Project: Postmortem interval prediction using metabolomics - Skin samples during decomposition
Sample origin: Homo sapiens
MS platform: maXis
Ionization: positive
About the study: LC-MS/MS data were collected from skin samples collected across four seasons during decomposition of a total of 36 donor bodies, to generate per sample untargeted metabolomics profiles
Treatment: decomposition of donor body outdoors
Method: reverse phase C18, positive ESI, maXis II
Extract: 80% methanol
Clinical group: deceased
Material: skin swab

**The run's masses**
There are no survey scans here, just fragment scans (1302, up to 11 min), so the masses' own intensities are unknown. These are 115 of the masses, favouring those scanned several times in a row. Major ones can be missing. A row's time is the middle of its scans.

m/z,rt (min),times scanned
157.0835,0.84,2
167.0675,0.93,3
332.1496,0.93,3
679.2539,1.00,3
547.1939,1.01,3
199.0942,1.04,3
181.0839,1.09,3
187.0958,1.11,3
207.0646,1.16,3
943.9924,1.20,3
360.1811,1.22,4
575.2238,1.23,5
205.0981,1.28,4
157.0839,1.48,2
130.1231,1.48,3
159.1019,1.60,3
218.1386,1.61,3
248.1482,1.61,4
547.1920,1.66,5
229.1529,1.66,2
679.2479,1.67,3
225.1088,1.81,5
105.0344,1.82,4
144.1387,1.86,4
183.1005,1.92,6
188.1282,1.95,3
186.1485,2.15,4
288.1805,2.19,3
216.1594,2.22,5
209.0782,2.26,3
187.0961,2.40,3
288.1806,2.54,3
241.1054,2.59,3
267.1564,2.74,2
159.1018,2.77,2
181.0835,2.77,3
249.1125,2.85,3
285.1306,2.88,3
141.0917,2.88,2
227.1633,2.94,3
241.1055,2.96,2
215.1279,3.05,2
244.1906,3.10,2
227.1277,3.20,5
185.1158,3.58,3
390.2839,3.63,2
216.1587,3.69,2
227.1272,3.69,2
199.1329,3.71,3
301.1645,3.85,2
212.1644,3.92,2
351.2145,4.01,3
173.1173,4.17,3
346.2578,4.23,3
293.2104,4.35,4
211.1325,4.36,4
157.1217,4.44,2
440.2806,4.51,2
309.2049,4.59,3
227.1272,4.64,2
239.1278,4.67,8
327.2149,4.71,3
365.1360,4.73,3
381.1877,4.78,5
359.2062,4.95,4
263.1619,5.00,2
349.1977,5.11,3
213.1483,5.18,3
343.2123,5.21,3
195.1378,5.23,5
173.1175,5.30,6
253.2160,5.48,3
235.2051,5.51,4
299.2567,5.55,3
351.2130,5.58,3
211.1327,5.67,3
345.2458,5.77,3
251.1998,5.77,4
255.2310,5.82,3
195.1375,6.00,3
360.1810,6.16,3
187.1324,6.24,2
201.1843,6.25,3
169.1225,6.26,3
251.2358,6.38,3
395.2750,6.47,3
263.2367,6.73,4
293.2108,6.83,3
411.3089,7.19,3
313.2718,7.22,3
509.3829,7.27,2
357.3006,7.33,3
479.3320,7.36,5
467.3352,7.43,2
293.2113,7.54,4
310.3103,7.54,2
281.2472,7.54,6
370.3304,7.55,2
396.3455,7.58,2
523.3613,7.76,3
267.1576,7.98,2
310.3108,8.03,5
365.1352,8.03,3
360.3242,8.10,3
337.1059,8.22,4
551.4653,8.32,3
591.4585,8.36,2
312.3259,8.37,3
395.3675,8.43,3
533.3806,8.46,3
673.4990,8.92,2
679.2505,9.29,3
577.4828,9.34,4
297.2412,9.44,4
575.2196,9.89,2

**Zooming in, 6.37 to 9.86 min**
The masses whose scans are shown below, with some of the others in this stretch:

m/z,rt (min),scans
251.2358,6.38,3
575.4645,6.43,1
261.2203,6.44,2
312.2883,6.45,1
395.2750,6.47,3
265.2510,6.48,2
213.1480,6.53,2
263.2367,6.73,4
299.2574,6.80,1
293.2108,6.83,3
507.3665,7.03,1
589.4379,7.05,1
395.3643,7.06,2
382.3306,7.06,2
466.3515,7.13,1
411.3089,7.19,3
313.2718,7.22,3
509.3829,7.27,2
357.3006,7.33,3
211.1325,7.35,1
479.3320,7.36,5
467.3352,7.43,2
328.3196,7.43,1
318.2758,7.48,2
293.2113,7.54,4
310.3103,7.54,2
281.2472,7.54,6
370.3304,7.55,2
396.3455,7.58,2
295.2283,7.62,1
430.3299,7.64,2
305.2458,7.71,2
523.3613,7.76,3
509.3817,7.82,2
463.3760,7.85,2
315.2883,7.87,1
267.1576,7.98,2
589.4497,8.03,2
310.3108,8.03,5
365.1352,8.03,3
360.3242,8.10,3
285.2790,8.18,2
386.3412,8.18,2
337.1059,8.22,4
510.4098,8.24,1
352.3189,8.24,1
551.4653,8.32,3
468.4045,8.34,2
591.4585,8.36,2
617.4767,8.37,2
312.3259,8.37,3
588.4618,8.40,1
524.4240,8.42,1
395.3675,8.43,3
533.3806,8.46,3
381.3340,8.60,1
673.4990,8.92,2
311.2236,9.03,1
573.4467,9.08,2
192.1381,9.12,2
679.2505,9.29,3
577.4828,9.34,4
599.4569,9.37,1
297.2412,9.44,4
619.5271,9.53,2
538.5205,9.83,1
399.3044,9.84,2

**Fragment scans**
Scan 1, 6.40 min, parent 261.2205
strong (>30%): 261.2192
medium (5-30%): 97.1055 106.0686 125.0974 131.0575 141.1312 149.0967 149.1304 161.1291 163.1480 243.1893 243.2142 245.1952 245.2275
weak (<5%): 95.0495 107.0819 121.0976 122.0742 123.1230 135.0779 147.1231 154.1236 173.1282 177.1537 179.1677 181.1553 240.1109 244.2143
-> Best ion formula, uncertain: C18H29O+.

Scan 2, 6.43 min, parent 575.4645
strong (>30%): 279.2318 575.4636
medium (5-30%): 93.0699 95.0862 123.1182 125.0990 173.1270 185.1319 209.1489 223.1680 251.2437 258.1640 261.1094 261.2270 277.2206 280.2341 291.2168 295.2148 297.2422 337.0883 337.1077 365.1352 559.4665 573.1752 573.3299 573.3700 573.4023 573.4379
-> Best ion formula, uncertain: C36H63O5+. Another ion of the same compound would help confirm this. Confidence 0.80.
Fragment ions: 93.0699 C7H9+; 95.0862 C7H11+; 123.1182 C9H15+; 185.1319 C14H17+; 223.1680 C14H23O2+; 261.1094 C15H17O4+; 279.2318 C18H31O2+; 291.2168 C15H31O5+; 297.2422 C18H33O3+; 575.4636 C36H63O5+ precursor

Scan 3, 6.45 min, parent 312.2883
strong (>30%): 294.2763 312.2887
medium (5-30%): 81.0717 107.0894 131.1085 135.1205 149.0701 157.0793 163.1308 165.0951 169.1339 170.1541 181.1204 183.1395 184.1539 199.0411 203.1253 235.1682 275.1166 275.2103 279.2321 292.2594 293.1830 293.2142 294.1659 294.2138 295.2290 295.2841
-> Composition C19H38NO2+; not identified further. Confidence 0.92.
Fragment ions: 81.0717 C6H9+; 131.1085 C7H15O2+ (C12H23N lost); 170.1541 C10H20NO+ (C9H18O lost); 183.1395 C11H19O2+ (C8H19N lost); 294.2763 C19H36NO+ (H2O lost); 312.2887 C19H38NO2+ precursor

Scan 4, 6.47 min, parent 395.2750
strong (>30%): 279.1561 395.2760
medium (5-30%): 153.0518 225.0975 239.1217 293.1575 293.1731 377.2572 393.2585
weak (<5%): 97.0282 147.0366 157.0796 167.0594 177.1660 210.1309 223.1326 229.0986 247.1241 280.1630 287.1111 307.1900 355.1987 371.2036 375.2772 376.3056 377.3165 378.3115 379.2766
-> Best ion formula, uncertain: C21H40NaO5+. Another ion of the same compound would help confirm this. Confidence 0.55.
Fragment ions: 97.0282 C5H5O2+; 153.0518 C6H10NaO3+; 223.1326 C11H20NaO3+ (C10H20O2 lost); 279.1561 C14H24NaO4+ (C7H16O lost); 293.1731 C15H26NaO4+ (C6H14O lost); 307.1900 C16H28NaO4+ (C5H12O lost); 395.2760 C21H40NaO5+ precursor

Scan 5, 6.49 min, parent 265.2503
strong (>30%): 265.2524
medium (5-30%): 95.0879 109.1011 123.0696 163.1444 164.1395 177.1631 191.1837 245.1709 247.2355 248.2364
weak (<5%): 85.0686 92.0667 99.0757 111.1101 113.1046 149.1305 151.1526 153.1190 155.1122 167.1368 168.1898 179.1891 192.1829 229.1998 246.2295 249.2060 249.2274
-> Best ion formula, uncertain: C18H33O+. This scan alone may not settle the call.

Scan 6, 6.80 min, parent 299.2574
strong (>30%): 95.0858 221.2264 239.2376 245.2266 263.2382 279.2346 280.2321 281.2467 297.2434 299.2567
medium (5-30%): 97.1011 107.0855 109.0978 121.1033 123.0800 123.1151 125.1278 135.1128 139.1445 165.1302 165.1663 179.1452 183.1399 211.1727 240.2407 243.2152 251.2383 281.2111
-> Composition C18H35O3+; not identified further. Confidence 0.96.
Fragment ions: 95.0858 C7H11+; 97.1011 C7H13+; 107.0855 C8H11+; 123.0800 C8H11O+; 123.1151 C9H15+ (C9H20O3 lost); 183.1399 C11H19O2+ (C7H16O lost); 221.2264 C16H29+ (C2H6O3 lost); 239.2376 C16H31O+ (C2H4O2 lost); 245.2266 C18H29+ (3 H2O lost); 251.2383 C17H31O+ (CH4O2 lost); 263.2382 C18H31O+ (2 H2O lost); 281.2467 C18H33O2+ (H2O lost); 299.2567 C18H35O3+ precursor

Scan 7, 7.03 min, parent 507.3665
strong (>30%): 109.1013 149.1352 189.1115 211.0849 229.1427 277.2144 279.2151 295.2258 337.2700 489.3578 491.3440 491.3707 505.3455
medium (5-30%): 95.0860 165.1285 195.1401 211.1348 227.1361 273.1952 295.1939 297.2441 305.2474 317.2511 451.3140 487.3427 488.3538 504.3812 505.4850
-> Losses from the precursor: H2O to 489.3578. Small ions: 95.0860 C7H11+. No confident formula. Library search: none.

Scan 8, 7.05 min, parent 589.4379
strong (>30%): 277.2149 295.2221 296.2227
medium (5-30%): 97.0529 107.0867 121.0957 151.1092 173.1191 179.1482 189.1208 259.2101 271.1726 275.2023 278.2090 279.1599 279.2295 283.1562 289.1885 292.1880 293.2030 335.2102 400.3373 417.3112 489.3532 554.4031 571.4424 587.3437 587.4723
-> Possibly a dimer of the ion at 295.2221. Losses from the precursor: H2O + NH3 to 554.4031. Small ions: 121.0957 C4H13N2O2+, 107.0867 C8H11+. No confident formula. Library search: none.

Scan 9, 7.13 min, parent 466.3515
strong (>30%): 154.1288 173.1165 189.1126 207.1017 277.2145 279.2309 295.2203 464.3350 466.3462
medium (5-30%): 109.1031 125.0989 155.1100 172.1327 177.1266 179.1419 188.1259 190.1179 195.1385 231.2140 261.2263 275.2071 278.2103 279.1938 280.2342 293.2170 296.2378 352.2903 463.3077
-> No confident formula. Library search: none.

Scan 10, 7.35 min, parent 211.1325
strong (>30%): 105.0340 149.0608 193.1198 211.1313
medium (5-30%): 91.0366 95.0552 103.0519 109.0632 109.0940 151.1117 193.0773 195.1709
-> Best ion formula, uncertain: C12H19O3+.

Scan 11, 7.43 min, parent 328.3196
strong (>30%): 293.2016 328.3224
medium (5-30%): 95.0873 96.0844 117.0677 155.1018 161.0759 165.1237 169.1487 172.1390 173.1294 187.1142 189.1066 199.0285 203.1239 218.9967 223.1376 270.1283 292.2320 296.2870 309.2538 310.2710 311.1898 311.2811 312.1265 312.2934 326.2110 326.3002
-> Best ion formula, uncertain: C20H42NO2+. Some main peaks are unassigned, so the spectrum may be mixed.

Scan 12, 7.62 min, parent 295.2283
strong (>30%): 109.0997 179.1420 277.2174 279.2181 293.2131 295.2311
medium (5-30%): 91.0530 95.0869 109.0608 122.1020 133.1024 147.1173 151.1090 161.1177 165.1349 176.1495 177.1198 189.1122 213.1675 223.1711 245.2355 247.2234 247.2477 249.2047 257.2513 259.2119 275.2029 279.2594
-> Losses from the precursor: H2O to 277.2174. Small ions: 147.1173 C11H15+, 95.0869 C7H11+. No confident formula. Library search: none.

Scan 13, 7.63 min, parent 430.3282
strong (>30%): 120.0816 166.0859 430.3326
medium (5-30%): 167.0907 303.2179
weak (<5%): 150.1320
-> Likely formula C27H43NO3 ([M+H]+, ion C27H44NO3+). Confidence 0.93. Likely class: Carboxylic acids and derivatives.
Fragment ions: 120.0816 C8H10N+; 166.0859 C9H12NO2+; 430.3326 C27H44NO3+ precursor

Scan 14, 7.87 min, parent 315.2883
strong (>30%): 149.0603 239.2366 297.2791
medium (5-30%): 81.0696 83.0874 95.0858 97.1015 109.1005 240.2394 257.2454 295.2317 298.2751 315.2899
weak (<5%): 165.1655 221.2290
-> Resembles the [M+H]+ spectrum of Ceratodictyol (CCCCCCCCCCC(O)C=CCCCOCC(O)CO, m/z 331.2843); the precursor differs by -O. So [M+H]+ of C19H38O3. Treat the relationship as a lead only.
Fragment ions: 81.0696 C6H9+; 95.0858 C7H11+; 97.1015 C7H13+; 109.1005 C8H13+; 165.1655 C12H21+; 221.2290 C16H29+; 239.2366 C16H31O+ (C3H8O2 lost); 257.2454 C16H33O2+ (C3H6O lost); 297.2791 C19H37O2+ (H2O lost); 315.2899 C19H39O3+ precursor

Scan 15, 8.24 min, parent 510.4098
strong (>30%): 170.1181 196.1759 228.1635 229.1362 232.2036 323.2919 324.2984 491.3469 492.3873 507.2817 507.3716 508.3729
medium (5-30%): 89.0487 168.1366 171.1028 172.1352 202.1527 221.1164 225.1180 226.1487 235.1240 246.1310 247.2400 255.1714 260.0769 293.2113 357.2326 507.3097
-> Small ions: 172.1352 C9H18NO2+. No confident formula. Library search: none.

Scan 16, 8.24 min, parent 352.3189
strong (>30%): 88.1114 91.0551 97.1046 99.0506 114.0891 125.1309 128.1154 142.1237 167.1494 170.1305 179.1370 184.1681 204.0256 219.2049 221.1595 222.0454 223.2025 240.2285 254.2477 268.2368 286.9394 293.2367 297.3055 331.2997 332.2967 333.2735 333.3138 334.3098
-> Losses from the precursor: H2O to 334.3098. Small ions: 125.1309 C9H17+, 88.1114 C5H14N+. No confident formula. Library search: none.

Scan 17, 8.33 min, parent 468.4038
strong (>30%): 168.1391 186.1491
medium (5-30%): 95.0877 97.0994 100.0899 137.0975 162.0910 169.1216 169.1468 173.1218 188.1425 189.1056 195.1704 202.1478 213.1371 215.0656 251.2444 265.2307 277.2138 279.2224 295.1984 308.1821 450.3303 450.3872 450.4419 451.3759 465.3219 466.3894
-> Best ion formula, uncertain: C28H54NO4+. Confidence 0.59.
Fragment ions: 137.0975 C9H13O+; 162.0910 C10H12NO+; 168.1391 C10H18NO+; 169.1216 C10H17O2+; 186.1491 C10H20NO2+; 188.1425 C13H18N+; 451.3759 C28H51O4+ (NH3 lost)

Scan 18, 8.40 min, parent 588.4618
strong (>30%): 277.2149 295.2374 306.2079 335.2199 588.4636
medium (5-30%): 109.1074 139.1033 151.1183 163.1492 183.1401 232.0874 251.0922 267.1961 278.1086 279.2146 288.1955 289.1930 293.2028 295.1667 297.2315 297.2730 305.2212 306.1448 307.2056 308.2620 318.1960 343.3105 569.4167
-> Small ions: 163.1492 C12H19+. No confident formula. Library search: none.

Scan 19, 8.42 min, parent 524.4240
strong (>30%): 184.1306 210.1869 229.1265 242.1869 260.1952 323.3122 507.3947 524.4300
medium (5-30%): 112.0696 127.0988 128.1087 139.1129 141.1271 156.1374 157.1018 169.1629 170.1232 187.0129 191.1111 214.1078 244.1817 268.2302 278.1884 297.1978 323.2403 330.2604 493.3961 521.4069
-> Small ions: 157.1018 C12H13+, 128.1087 C7H14NO+. No confident formula. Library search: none.

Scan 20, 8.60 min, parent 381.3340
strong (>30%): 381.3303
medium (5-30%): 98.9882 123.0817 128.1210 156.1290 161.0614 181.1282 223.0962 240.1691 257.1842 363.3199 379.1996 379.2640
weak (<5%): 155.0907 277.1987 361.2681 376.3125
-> Composition C22H46NaO3+; not identified further. Another ion of the same compound would help confirm this.

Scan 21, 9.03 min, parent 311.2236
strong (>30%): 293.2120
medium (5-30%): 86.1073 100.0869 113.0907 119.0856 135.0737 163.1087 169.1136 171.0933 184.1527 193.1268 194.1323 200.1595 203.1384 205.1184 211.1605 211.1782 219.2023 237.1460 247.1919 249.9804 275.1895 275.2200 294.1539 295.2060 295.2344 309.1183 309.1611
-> Losses from the precursor: H2O to 293.2120. Ranked ion formulas (unconfirmed): C18H31O4+ 0.32. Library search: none.

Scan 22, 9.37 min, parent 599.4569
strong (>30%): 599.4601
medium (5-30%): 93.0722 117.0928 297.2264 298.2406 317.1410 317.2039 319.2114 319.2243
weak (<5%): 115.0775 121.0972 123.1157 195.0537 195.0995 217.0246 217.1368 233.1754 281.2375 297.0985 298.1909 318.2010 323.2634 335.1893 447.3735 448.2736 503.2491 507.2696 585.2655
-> Best ion formula, uncertain: C36H64NaO5+. Another ion of the same compound would help confirm this.

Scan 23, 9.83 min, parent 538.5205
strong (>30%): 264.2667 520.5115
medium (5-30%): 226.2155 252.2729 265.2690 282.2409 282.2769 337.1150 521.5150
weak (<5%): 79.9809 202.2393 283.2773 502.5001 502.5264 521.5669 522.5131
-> ceramide; Cer 18:1;O2/16:0; C34H67NO3; [M+H]+.
Fragment ions: 226.2155 C14H28NO+; 264.2667 C18H34N+; 282.2409 C17H32NO2+; 282.2769 C18H36NO+; 502.5001 C34H64NO+ (2 H2O lost); 520.5115 C34H66NO2+ (H2O lost)

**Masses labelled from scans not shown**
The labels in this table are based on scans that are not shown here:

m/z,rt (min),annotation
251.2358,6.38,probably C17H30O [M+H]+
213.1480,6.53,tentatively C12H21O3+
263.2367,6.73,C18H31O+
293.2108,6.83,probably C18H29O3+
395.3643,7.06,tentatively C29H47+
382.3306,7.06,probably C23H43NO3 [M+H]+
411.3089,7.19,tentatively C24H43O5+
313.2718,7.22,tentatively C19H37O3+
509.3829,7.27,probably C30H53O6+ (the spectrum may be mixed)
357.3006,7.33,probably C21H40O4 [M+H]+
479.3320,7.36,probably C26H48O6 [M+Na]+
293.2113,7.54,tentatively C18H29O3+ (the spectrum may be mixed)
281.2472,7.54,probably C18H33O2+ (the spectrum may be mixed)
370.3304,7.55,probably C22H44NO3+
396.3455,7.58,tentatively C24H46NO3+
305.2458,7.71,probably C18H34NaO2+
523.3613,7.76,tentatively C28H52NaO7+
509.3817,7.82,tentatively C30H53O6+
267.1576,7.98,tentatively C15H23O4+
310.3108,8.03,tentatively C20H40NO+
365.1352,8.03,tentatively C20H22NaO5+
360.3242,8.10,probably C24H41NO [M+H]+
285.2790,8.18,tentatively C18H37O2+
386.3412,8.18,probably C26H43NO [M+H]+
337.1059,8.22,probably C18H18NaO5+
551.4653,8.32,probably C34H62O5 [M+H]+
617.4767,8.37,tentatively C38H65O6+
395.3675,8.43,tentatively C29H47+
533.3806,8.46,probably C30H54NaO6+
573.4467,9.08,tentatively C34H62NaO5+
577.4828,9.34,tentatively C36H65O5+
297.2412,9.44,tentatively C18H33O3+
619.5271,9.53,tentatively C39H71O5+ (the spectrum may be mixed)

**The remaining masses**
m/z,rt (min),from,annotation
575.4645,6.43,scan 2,tentatively C36H63O5+
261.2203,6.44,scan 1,tentatively C18H29O+
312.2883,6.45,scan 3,C19H38NO2+
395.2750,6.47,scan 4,tentatively C21H40NaO5+
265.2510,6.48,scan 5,tentatively C18H33O+
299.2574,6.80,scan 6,C18H35O3+
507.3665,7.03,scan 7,unknown
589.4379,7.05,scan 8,unknown
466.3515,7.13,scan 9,unknown
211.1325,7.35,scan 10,tentatively C12H19O3+
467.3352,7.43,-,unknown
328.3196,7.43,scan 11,tentatively C20H42NO2+ (the spectrum may be mixed)
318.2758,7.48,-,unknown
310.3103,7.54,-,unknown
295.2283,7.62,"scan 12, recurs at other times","unknown (perhaps background, or a peak's tail)"
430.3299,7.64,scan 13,probably C27H43NO3 [M+H]+
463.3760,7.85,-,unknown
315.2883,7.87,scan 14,probably C19H38O3 [M+H]+
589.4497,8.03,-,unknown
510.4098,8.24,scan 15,unknown
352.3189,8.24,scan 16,unknown
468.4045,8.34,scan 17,tentatively C28H54NO4+
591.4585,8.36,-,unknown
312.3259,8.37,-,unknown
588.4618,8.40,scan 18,unknown
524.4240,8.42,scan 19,unknown
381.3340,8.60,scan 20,probably C22H46NaO3+
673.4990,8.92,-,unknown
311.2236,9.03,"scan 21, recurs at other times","unknown (perhaps background, or a peak's tail)"
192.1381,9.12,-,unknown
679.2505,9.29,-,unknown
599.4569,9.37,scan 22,tentatively C36H64NaO5+
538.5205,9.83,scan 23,"Cer 18:1;O2/16:0, C34H67NO3 [M+H]+"
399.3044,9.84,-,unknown